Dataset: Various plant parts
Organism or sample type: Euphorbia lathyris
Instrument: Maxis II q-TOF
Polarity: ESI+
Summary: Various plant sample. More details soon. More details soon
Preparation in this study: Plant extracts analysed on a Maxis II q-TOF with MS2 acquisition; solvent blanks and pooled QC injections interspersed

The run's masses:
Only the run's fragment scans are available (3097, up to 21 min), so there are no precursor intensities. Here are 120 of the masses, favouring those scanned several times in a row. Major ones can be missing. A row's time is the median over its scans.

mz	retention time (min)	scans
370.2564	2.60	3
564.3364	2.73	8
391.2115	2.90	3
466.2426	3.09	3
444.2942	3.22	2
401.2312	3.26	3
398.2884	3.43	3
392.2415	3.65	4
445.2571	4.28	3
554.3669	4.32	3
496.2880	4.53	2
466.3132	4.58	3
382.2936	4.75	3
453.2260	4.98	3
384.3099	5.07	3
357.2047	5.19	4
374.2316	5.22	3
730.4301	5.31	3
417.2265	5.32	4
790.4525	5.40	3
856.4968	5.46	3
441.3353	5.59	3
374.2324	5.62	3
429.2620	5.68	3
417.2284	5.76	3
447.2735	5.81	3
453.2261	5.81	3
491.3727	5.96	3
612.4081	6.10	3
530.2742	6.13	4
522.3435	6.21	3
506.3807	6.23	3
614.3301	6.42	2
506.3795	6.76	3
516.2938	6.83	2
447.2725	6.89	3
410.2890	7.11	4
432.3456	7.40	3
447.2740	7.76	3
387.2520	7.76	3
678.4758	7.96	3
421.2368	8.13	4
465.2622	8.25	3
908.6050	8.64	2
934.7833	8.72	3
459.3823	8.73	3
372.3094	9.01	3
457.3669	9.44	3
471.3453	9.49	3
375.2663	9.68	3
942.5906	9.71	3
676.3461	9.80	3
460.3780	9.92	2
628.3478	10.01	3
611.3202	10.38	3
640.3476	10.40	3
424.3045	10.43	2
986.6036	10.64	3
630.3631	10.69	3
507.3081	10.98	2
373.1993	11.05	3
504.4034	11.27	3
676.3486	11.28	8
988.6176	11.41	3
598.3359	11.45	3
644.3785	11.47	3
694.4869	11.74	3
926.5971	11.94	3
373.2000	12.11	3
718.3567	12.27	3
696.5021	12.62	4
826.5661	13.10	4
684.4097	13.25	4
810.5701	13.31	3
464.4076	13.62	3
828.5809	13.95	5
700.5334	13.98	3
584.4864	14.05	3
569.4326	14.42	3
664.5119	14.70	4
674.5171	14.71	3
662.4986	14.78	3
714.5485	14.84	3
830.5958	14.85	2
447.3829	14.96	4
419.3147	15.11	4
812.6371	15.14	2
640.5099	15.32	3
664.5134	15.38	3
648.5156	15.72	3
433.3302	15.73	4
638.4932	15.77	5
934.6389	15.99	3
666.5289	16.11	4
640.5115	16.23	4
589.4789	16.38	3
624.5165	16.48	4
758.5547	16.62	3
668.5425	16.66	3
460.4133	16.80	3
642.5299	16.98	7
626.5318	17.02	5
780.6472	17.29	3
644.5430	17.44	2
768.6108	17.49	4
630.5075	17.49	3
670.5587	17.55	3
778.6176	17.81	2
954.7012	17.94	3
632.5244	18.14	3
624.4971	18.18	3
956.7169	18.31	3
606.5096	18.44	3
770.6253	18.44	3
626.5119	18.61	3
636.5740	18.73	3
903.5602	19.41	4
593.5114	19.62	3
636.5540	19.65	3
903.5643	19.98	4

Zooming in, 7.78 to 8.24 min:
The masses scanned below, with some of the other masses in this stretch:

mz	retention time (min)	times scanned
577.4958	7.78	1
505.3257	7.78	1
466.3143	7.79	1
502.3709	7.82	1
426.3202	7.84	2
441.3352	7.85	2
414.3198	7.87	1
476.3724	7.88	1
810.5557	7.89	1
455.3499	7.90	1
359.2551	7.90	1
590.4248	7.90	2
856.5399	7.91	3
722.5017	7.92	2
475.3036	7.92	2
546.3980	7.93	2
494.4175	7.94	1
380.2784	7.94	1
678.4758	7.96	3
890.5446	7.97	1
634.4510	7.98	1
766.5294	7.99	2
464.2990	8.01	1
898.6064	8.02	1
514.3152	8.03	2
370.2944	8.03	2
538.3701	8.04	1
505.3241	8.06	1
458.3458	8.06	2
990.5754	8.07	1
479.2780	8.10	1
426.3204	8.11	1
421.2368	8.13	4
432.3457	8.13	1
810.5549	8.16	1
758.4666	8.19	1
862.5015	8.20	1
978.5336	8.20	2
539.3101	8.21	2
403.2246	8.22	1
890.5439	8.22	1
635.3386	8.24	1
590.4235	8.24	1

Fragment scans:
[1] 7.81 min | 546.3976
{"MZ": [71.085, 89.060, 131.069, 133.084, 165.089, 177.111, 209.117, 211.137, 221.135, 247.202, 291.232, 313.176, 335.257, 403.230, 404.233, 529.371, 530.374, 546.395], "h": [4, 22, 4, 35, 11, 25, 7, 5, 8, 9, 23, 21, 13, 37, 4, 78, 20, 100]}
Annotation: Ion C29H56NO8+, likely [M+NH4]+ of C29H52O8; structure open. Confidence 0.95. Class: Benzene and substituted derivatives.
Fragment ions: 71.085: C5H11+ | 131.069: C6H11O3+ | 165.089: C10H13O2+ | 209.117: C12H17O3+ | 291.232: C19H31O2+ | 403.230: C20H35O8+ | 529.371: C29H53O8+ (loss of NH3) | 546.395: precursor
Structure candidates for C29H52O8 [M+NH4]+, most likely first: CCCCCCC(C)(C)c1ccc(OCCOCCOCCOCCOCCOCCOCCO)cc1: 20% | CCCCCCCCCc1ccc(OCCOCCOCCOCCOCCOCCOCCO)cc1: 15% | CCC(C)CCC(CC)c1ccc(OCCOCCOCCOCCOCCOCCOCCO)cc1: 5% | CC(C)CCCCCCc1ccc(OCCOCCOCCOCCOCCOCCOCCO)cc1: 4% | something else: 56%

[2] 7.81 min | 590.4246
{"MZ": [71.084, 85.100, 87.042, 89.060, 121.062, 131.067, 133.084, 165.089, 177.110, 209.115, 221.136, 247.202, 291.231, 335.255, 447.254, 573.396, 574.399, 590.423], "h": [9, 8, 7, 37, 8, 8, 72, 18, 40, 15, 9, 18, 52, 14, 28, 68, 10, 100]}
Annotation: Tentatively CCCCCCCCCc1ccc(OCCOCCOCCOCCOCCOCCOCCOCCO)cc1 or a related isomer (C31H56O9, [M+NH4]+). Confidence 0.52. Class: Phenol ethers.
Fragment ions: 85.100: C6H13+ | 291.231: C19H31O2+ | 447.254: C22H39O9+ | 573.396: C31H57O9+ (loss of NH3) | 590.423: precursor
Structure candidates for C31H56O9 [M+NH4]+, most likely first: CCCCCCCCCc1ccc(OCCOCCOCCOCCOCCOCCOCCOCCO)cc1: 20% | CCCCCCC(C)(C)c1ccc(OCCOCCOCCOCCOCCOCCOCCOCCO)cc1: 20% | something else: 60%

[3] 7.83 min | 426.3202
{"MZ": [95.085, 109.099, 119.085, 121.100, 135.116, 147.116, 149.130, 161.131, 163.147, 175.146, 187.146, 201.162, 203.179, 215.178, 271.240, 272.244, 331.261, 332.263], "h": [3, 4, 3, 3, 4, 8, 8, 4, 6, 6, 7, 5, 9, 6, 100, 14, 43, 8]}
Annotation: Ion C24H44NO5+, likely [M+NH4]+ of C24H40O5; structure open. Much of the strong signal is not assigned to this ion.

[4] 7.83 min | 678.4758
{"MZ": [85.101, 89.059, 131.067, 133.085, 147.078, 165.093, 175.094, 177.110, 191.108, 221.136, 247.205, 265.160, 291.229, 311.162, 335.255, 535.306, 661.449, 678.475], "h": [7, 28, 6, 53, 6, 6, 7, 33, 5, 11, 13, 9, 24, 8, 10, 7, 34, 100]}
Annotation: Tentatively CCCCCCCCCc1ccc(OCCOCCOCCOCCOCCOCCOCCOCCOCCOCCO)cc1 or a related isomer (C35H64O11, [M+NH4]+). Confidence 0.50.
Fragment ions: 85.101: C6H13+ | 89.059: C4H9O2+ | 133.085: C6H13O3+ | 177.110: C8H17O4+ | 221.136: C10H21O5+ | 247.205: C17H27O+ | 291.229: C19H31O2+ | 311.162: C20H23O3+ | 335.255: C21H35O3+ | 535.306: C26H47O11+ | 661.449: C35H65O11+ (loss of NH3) | 678.475: precursor
Structure candidates for C35H64O11 [M+NH4]+, most likely first: CCCCCCCCCc1ccc(OCCOCCOCCOCCOCCOCCOCCOCCOCCOCCO)cc1: 27% | CCCCCCC(C)(C)c1ccc(OCCOCCOCCOCCOCCOCCOCCOCCOCCOCCO)cc1: 16% | CC(C)CC(C)CC(C)c1ccc(OCCOCCOCCOCCOCCOCCOCCOCCOCCOCCO)cc1: 4% | something else: 53%

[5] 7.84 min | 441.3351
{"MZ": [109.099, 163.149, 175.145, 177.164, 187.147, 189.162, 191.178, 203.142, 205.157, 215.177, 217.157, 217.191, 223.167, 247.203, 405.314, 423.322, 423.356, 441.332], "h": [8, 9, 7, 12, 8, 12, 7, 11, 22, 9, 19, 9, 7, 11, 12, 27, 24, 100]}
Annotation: The ion is C29H45O3+. Confidence 0.99.
Fragment ions: 177.164: C13H21+ | 187.147: C14H19+ | 189.162: C14H21+ | 191.178: C14H23+ | 203.142: C14H19O+ | 205.157: C14H21O+ | 215.177: C16H23+ | 217.157: C15H21O+ | 223.167: C14H23O2+ | 247.203: C17H27O+ | 405.314: C29H41O+ (loss of 2 H2O) | 423.322: C29H43O2+ (loss of H2O) | 441.332: precursor

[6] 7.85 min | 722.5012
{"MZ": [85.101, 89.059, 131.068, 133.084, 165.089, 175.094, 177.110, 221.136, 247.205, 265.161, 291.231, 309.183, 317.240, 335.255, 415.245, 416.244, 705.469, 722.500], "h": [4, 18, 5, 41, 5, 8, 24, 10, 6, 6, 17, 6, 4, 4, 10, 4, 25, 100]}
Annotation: Tentatively CCCCCCCCCc1ccc(OCCOCCOCCOCCOCCOCCOCCOCCOCCOCCOCCO)cc1 or a related isomer (C37H68O12, [M+NH4]+). Confidence 0.52.
Fragment ions: 85.101: C6H13+ | 89.059: C4H9O2+ | 133.084: C6H13O3+ | 165.089: C10H13O2+ | 221.136: C10H21O5+ | 247.205: C17H27O+ | 291.231: C19H31O2+ | 309.183: C21H25O2+ | 335.255: C21H35O3+ | 416.244: C17H38NO10+ | 722.500: precursor
Structure candidates for C37H68O12 [M+NH4]+, most likely first: CCCCCCCCCc1ccc(OCCOCCOCCOCCOCCOCCOCCOCCOCCOCCOCCO)cc1: 27% | CCCCCCC(C)(C)c1ccc(OCCOCCOCCOCCOCCOCCOCCOCCOCCOCCOCCO)cc1: 14% | CCC(C)CCC(CC)c1ccc(OCCOCCOCCOCCOCCOCCOCCOCCOCCOCCOCCO)cc1: 3% | something else: 56%

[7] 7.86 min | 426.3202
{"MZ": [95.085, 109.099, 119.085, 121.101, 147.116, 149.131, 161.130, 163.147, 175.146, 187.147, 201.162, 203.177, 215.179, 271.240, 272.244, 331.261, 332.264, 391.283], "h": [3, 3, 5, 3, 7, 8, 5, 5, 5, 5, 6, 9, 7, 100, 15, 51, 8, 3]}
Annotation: Ion C24H44NO5+, likely [M+NH4]+ of C24H40O5; structure open. Much of the strong signal is not assigned to this ion.

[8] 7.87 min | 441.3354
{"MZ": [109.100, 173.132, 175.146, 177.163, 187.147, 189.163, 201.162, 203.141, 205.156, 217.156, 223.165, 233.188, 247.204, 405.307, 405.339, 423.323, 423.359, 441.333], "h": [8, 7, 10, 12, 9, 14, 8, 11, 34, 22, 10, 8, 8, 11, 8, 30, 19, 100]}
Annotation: The ion is C29H45O3+. Confidence 0.99.
Fragment ions: 109.100: C8H13+ | 173.132: C13H17+ | 175.146: C13H19+ | 177.163: C13H21+ | 187.147: C14H19+ | 189.163: C14H21+ | 201.162: C15H21+ | 203.141: C14H19O+ | 217.156: C15H21O+ | 233.188: C16H25O+ | 247.204: C17H27O+ | 423.323: C29H43O2+ (loss of H2O) | 441.333: precursor

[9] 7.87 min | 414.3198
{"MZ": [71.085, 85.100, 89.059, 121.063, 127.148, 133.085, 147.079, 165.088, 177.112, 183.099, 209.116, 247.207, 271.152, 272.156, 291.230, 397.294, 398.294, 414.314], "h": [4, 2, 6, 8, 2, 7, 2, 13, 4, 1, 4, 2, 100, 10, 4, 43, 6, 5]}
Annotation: Tentatively CCCCCCC(C)(C)c1ccc(OCCOCCOCCOCCO)cc1 or a related isomer (C23H40O5, [M+NH4]+). Confidence 0.51.
Fragment ions: 209.116: C12H17O3+ | 271.152: C14H23O5+ | 397.294: C23H41O5+ (loss of NH3)
Structure candidates for C23H40O5 [M+NH4]+, most likely first: CCCCCCC(C)(C)c1ccc(OCCOCCOCCOCCO)cc1: 23% | something else: 77%

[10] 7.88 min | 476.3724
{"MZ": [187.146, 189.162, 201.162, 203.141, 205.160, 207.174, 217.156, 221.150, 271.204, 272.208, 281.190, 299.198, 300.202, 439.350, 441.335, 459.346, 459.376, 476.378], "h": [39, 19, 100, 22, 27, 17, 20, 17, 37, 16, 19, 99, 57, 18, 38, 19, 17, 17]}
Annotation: Tentative composition C29H50NO4+.

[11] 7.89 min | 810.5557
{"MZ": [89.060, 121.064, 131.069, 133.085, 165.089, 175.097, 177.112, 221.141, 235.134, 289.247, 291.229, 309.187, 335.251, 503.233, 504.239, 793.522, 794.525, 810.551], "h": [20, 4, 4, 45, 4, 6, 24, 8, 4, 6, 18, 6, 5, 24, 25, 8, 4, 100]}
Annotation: [M+NH4]+ of C41H76O14; best candidate, uncertain: CCCCCCCCCc1ccc(OCCOCCOCCOCCOCCOCCOCCOCCOCCOCCOCCOCCOCCO)cc1. Confidence 0.51.
Fragment ions: 89.060: C4H9O2+ | 121.064: C8H9O+ | 131.069: C6H11O3+ | 133.085: C6H13O3+ | 165.089: C10H13O2+ | 175.097: C11H13NO+• | 177.112: C8H17O4+ | 221.141: C13H19NO2+• | 291.229: C19H31O2+ | 503.233: C20H39O14+ | 793.522: C41H77O14+ (loss of NH3) | 810.551: precursor
Structure candidates for C41H76O14 [M+NH4]+, most likely first: CCCCCCCCCc1ccc(OCCOCCOCCOCCOCCOCCOCCOCCOCCOCCOCCOCCOCCO)cc1: 51% | CCCCCCC(C)(C)c1ccc(OCCOCCOCCOCCOCCOCCOCCOCCOCCOCCOCCOCCOCCO)cc1: 3% | something else: 46%

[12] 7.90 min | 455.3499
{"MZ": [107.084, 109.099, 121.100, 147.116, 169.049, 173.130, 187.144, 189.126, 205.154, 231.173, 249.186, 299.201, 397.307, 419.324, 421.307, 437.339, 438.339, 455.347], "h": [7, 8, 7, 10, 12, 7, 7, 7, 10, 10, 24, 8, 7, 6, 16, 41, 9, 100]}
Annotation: The ion is C30H47O3+. Confidence 0.99.
Fragment ions: 107.084: C8H11+ | 147.116: C11H15+ | 173.130: C13H17+ | 189.126: C13H17O+ | 231.173: C16H23O+ | 299.201: C20H27O2+ | 397.307: C27H41O2+ (loss of C3H6O) | 421.307: C29H41O2+ | 437.339: C30H45O2+ (loss of H2O) | 455.347: precursor

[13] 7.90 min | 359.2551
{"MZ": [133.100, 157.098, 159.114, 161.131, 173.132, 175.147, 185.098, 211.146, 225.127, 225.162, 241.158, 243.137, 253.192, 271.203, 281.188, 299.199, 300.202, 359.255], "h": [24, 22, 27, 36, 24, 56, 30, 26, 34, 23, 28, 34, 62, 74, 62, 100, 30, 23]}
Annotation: Tentative composition C23H35O3+. Confidence 0.85.
Fragment ions: 173.132: C13H17+ | 175.147: C13H19+ | 211.146: C16H19+ | 225.162: C17H21+ | 241.158: C17H21O+ | 243.137: C16H19O2+ | 271.203: C19H27O+ (loss of C4H8O2) | 281.188: C20H25O+ | 299.199: C20H27O2+ (loss of C3H8O) | 359.255: precursor

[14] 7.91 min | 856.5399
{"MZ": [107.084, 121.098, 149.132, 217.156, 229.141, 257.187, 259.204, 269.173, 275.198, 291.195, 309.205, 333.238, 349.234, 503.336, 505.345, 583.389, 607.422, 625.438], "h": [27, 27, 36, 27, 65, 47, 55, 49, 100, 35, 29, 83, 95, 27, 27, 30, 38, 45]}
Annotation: Low-mass fragments fit 107.084 C8H11+. No formula scored well. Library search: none.

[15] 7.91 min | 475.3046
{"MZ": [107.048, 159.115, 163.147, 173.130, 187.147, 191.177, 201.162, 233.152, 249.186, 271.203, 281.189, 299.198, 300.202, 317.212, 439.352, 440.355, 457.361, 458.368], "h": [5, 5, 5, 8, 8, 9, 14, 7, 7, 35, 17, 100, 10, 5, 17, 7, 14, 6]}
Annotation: Tentative composition C28H43O6+. Confidence 0.80.
Fragment ions: 107.048: C7H7O+ | 163.147: C12H19+ | 173.130: C13H17+ | 187.147: C14H19+ | 201.162: C15H21+ | 233.152: C15H21O2+ | 271.203: C19H27O+ | 281.189: C20H25O+ | 299.198: C20H27O2+

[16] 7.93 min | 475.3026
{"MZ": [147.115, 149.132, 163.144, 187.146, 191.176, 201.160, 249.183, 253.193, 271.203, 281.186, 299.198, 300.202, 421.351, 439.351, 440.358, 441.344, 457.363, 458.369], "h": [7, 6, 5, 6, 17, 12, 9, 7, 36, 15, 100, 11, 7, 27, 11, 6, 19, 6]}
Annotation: Tentative composition C28H43O6+. Confidence 0.80.
Fragment ions: 147.115: C11H15+ | 187.146: C14H19+ | 249.183: C16H25O2+ | 253.193: C19H25+ | 271.203: C19H27O+ | 299.198: C20H27O2+

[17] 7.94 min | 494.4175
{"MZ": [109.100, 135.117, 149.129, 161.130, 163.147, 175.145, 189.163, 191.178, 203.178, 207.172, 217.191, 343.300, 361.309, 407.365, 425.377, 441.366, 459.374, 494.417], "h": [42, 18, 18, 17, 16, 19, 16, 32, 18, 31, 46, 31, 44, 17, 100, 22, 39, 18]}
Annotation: Low-mass fragments fit 163.147 C12H19+, 109.100 C8H13+. No formula scored well. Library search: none.

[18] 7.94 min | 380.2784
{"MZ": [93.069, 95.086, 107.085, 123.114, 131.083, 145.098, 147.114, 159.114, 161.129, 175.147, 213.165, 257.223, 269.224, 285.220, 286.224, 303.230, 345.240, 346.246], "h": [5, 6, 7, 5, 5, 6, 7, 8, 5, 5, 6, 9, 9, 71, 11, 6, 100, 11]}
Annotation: Ion C22H38NO4+, likely [M+NH4]+ of C22H34O4; structure open. Confidence 0.99.
Fragment ions: 93.069: C7H9+ | 107.085: C8H11+ | 175.147: C13H19+ | 257.223: C19H29+ | 269.224: C20H29+ | 285.220: C20H29O+ | 303.230: C20H31O2+ (loss of C2H7NO2) | 345.240: C22H33O3+ (loss of H2O + NH3)
Structure candidates for C22H34O4 [M+NH4]+, most likely first: Annosquamosin A (terpene), CC(=O)OCC1(O)CC23CCC4C(C)(C=O)CCCC4(C)C2CCC1C3: 30% | CC(=O)OC1CCC2(C)C(CCC3C2CCC2(C)C(C=O)CCC32O)C1: 6% | Linearol, C=C1CC23CC1CCC2C1(C)CCC(O)C(C)(COC(C)=O)C1CC3O: 5% | CC(=O)OCC1(O)CC23CCC1CC2C1(C)CCCC(C)(C=O)C1CC3: 4% | something else: 55%

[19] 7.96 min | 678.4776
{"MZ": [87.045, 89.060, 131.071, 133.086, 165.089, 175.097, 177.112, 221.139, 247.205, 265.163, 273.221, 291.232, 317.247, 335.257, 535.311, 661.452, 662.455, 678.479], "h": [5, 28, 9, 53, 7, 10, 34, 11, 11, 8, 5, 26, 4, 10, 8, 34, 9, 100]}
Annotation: Tentative composition C35H68NO11+. Confidence 0.78.
Fragment ions: 89.060: C4H9O2+ | 165.089: C10H13O2+ | 175.097: C11H13NO+• | 177.112: C8H17O4+ | 221.139: C13H19NO2+• | 247.205: C17H27O+ | 265.163: C12H25O6+ | 273.221: C19H29O+ | 291.232: C19H31O2+ | 317.247: C21H33O2+ | 335.257: C21H35O3+ | 535.311: C26H47O11+ | 661.452: C35H65O11+ (loss of NH3) | 678.479: precursor

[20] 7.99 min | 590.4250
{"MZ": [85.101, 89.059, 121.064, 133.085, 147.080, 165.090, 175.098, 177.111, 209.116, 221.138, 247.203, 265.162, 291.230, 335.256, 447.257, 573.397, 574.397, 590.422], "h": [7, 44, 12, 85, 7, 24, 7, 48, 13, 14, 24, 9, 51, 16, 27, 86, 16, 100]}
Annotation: Tentatively CCCCCCCCCc1ccc(OCCOCCOCCOCCOCCOCCOCCOCCO)cc1 or a related isomer (C31H56O9, [M+NH4]+). Confidence 0.52. Class: Phenol ethers.
Fragment ions: 85.101: C6H13+ | 121.064: C8H9O+ | 147.080: C10H11O+ | 165.090: C10H13O2+ | 209.116: C12H17O3+ | 247.203: C17H27O+ | 265.162: C12H25O6+ | 291.230: C19H31O2+ | 447.257: C22H39O9+ | 573.397: C31H57O9+ (loss of NH3) | 590.422: precursor
Structure candidates for C31H56O9 [M+NH4]+, most likely first: CCCCCCCCCc1ccc(OCCOCCOCCOCCOCCOCCOCCOCCO)cc1: 20% | CCCCCCC(C)(C)c1ccc(OCCOCCOCCOCCOCCOCCOCCOCCO)cc1: 20% | something else: 60%

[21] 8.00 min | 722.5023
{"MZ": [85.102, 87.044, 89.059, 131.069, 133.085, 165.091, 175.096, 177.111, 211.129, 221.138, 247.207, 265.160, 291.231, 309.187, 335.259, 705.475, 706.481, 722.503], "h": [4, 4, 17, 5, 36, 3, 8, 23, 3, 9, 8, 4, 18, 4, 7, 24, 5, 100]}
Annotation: The ion is C37H72NO12+. Confidence 0.99. Class: Phenol ethers.
Fragment ions: 87.044: C4H7O2+ | 89.059: C4H9O2+ | 131.069: C6H11O3+ | 165.091: C10H13O2+ | 175.096: C8H15O4+ | 177.111: C8H17O4+ | 221.138: C10H21O5+ | 291.231: C19H31O2+ | 309.187: C14H29O7+ | 335.259: C24H33N+• | 705.475: C37H69O12+ (loss of NH3) | 722.503: precursor

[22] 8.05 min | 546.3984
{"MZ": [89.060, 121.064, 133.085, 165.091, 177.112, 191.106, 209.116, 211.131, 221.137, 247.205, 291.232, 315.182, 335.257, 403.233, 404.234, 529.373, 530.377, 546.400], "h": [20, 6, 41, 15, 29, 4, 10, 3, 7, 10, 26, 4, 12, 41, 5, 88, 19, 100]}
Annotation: Ion C29H56NO8+, likely [M+NH4]+ of C29H52O8; structure open. Confidence 0.96. Class: Benzene and substituted derivatives.
Fragment ions: 121.064: C8H9O+ | 191.106: C12H15O2+ | 209.116: C12H17O3+ | 247.205: C17H27O+ | 291.232: C19H31O2+ | 529.373: C29H53O8+ (loss of NH3) | 546.400: precursor
Structure candidates for C29H52O8 [M+NH4]+, most likely first: CCCCCCC(C)(C)c1ccc(OCCOCCOCCOCCOCCOCCOCCO)cc1: 20% | CCCCCCCCCc1ccc(OCCOCCOCCOCCOCCOCCOCCO)cc1: 15% | CCC(C)CCC(CC)c1ccc(OCCOCCOCCOCCOCCOCCOCCO)cc1: 5% | CC(C)CCCCCCc1ccc(OCCOCCOCCOCCOCCOCCOCCO)cc1: 4% | something else: 56%

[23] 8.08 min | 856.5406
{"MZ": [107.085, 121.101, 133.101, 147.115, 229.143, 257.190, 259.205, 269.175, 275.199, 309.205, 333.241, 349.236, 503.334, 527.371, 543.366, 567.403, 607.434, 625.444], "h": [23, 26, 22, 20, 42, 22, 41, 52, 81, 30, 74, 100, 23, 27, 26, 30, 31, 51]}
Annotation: Low-mass fragments fit 147.115 C11H15+, 107.085 C8H11+. No formula scored well. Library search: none.

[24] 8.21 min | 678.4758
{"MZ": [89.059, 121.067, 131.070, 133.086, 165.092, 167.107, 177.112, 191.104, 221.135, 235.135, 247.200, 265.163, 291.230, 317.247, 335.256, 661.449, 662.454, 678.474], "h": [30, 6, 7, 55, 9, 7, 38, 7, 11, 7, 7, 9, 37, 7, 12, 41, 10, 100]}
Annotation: Ion C35H68NO11+, likely [M+NH4]+ of C35H64O11; structure open. Confidence 0.75.
Fragment ions: 89.059: C4H9O2+ | 131.070: C6H11O3+ | 167.107: C10H15O2+ | 177.112: C8H17O4+ | 235.135: C17H17N+• | 265.163: C12H25O6+ | 291.230: C19H31O2+ | 317.247: C21H33O2+ | 335.256: C21H35O3+ | 661.449: C35H65O11+ (loss of NH3) | 678.474: precursor
Structure candidates for C35H64O11 [M+NH4]+, most likely first: CCCCCCCCCc1ccc(OCCOCCOCCOCCOCCOCCOCCOCCOCCOCCO)cc1: 27% | CCCCCCC(C)(C)c1ccc(OCCOCCOCCOCCOCCOCCOCCOCCOCCOCCO)cc1: 16% | CC(C)CC(C)CC(C)c1ccc(OCCOCCOCCOCCOCCOCCOCCOCCOCCOCCO)cc1: 4% | something else: 53%

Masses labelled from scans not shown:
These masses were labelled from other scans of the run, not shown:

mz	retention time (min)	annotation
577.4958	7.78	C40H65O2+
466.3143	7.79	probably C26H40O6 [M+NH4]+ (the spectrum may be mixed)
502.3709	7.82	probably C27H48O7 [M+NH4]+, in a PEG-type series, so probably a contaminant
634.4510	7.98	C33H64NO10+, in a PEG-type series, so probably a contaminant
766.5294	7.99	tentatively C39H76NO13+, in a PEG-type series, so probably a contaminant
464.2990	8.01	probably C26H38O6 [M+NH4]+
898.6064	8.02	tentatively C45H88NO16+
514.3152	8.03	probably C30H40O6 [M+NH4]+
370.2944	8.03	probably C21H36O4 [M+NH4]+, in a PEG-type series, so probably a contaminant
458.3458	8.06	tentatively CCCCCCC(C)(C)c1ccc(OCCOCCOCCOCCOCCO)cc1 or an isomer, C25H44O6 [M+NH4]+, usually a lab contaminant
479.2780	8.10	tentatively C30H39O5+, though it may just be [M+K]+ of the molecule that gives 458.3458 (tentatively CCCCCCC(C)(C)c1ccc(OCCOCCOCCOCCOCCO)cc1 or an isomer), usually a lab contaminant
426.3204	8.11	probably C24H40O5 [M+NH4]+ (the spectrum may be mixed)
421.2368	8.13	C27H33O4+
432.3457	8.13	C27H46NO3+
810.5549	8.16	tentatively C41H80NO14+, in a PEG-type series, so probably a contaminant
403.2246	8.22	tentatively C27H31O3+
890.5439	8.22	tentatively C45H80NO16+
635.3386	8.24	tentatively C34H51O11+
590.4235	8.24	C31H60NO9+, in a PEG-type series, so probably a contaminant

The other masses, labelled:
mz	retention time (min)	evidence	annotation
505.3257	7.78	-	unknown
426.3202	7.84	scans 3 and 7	probably C24H40O5 [M+NH4]+ (the spectrum may be mixed)
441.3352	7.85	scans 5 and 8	C29H45O3+
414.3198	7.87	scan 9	tentatively CCCCCCC(C)(C)c1ccc(OCCOCCOCCOCCO)cc1 or an isomer, C23H40O5 [M+NH4]+, usually a lab contaminant
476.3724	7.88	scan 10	tentatively C29H50NO4+
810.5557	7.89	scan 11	tentatively CCCCCCCCCc1ccc(OCCOCCOCCOCCOCCOCCOCCOCCOCCOCCOCCOCCOCCO)cc1, C41H76O14 [M+NH4]+, usually a lab contaminant
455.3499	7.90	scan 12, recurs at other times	C30H47O3+ (perhaps background, or a peak's tail)
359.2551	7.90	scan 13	tentatively C23H35O3+
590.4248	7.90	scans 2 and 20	tentatively CCCCCCCCCc1ccc(OCCOCCOCCOCCOCCOCCOCCOCCO)cc1 or an isomer, C31H56O9 [M+NH4]+, usually a lab contaminant
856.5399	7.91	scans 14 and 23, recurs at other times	unknown (perhaps background, or a peak's tail)
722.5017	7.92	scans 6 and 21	tentatively CCCCCCCCCc1ccc(OCCOCCOCCOCCOCCOCCOCCOCCOCCOCCOCCO)cc1 or an isomer, C37H68O12 [M+NH4]+, usually a lab contaminant
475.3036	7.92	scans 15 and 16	tentatively C28H43O6+
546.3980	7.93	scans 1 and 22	probably C29H52O8 [M+NH4]+, in a PEG-type series, so probably a contaminant
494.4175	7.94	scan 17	unknown
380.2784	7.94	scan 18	probably C22H34O4 [M+NH4]+
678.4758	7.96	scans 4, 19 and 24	tentatively CCCCCCCCCc1ccc(OCCOCCOCCOCCOCCOCCOCCOCCOCCOCCO)cc1 or an isomer, C35H64O11 [M+NH4]+, usually a lab contaminant
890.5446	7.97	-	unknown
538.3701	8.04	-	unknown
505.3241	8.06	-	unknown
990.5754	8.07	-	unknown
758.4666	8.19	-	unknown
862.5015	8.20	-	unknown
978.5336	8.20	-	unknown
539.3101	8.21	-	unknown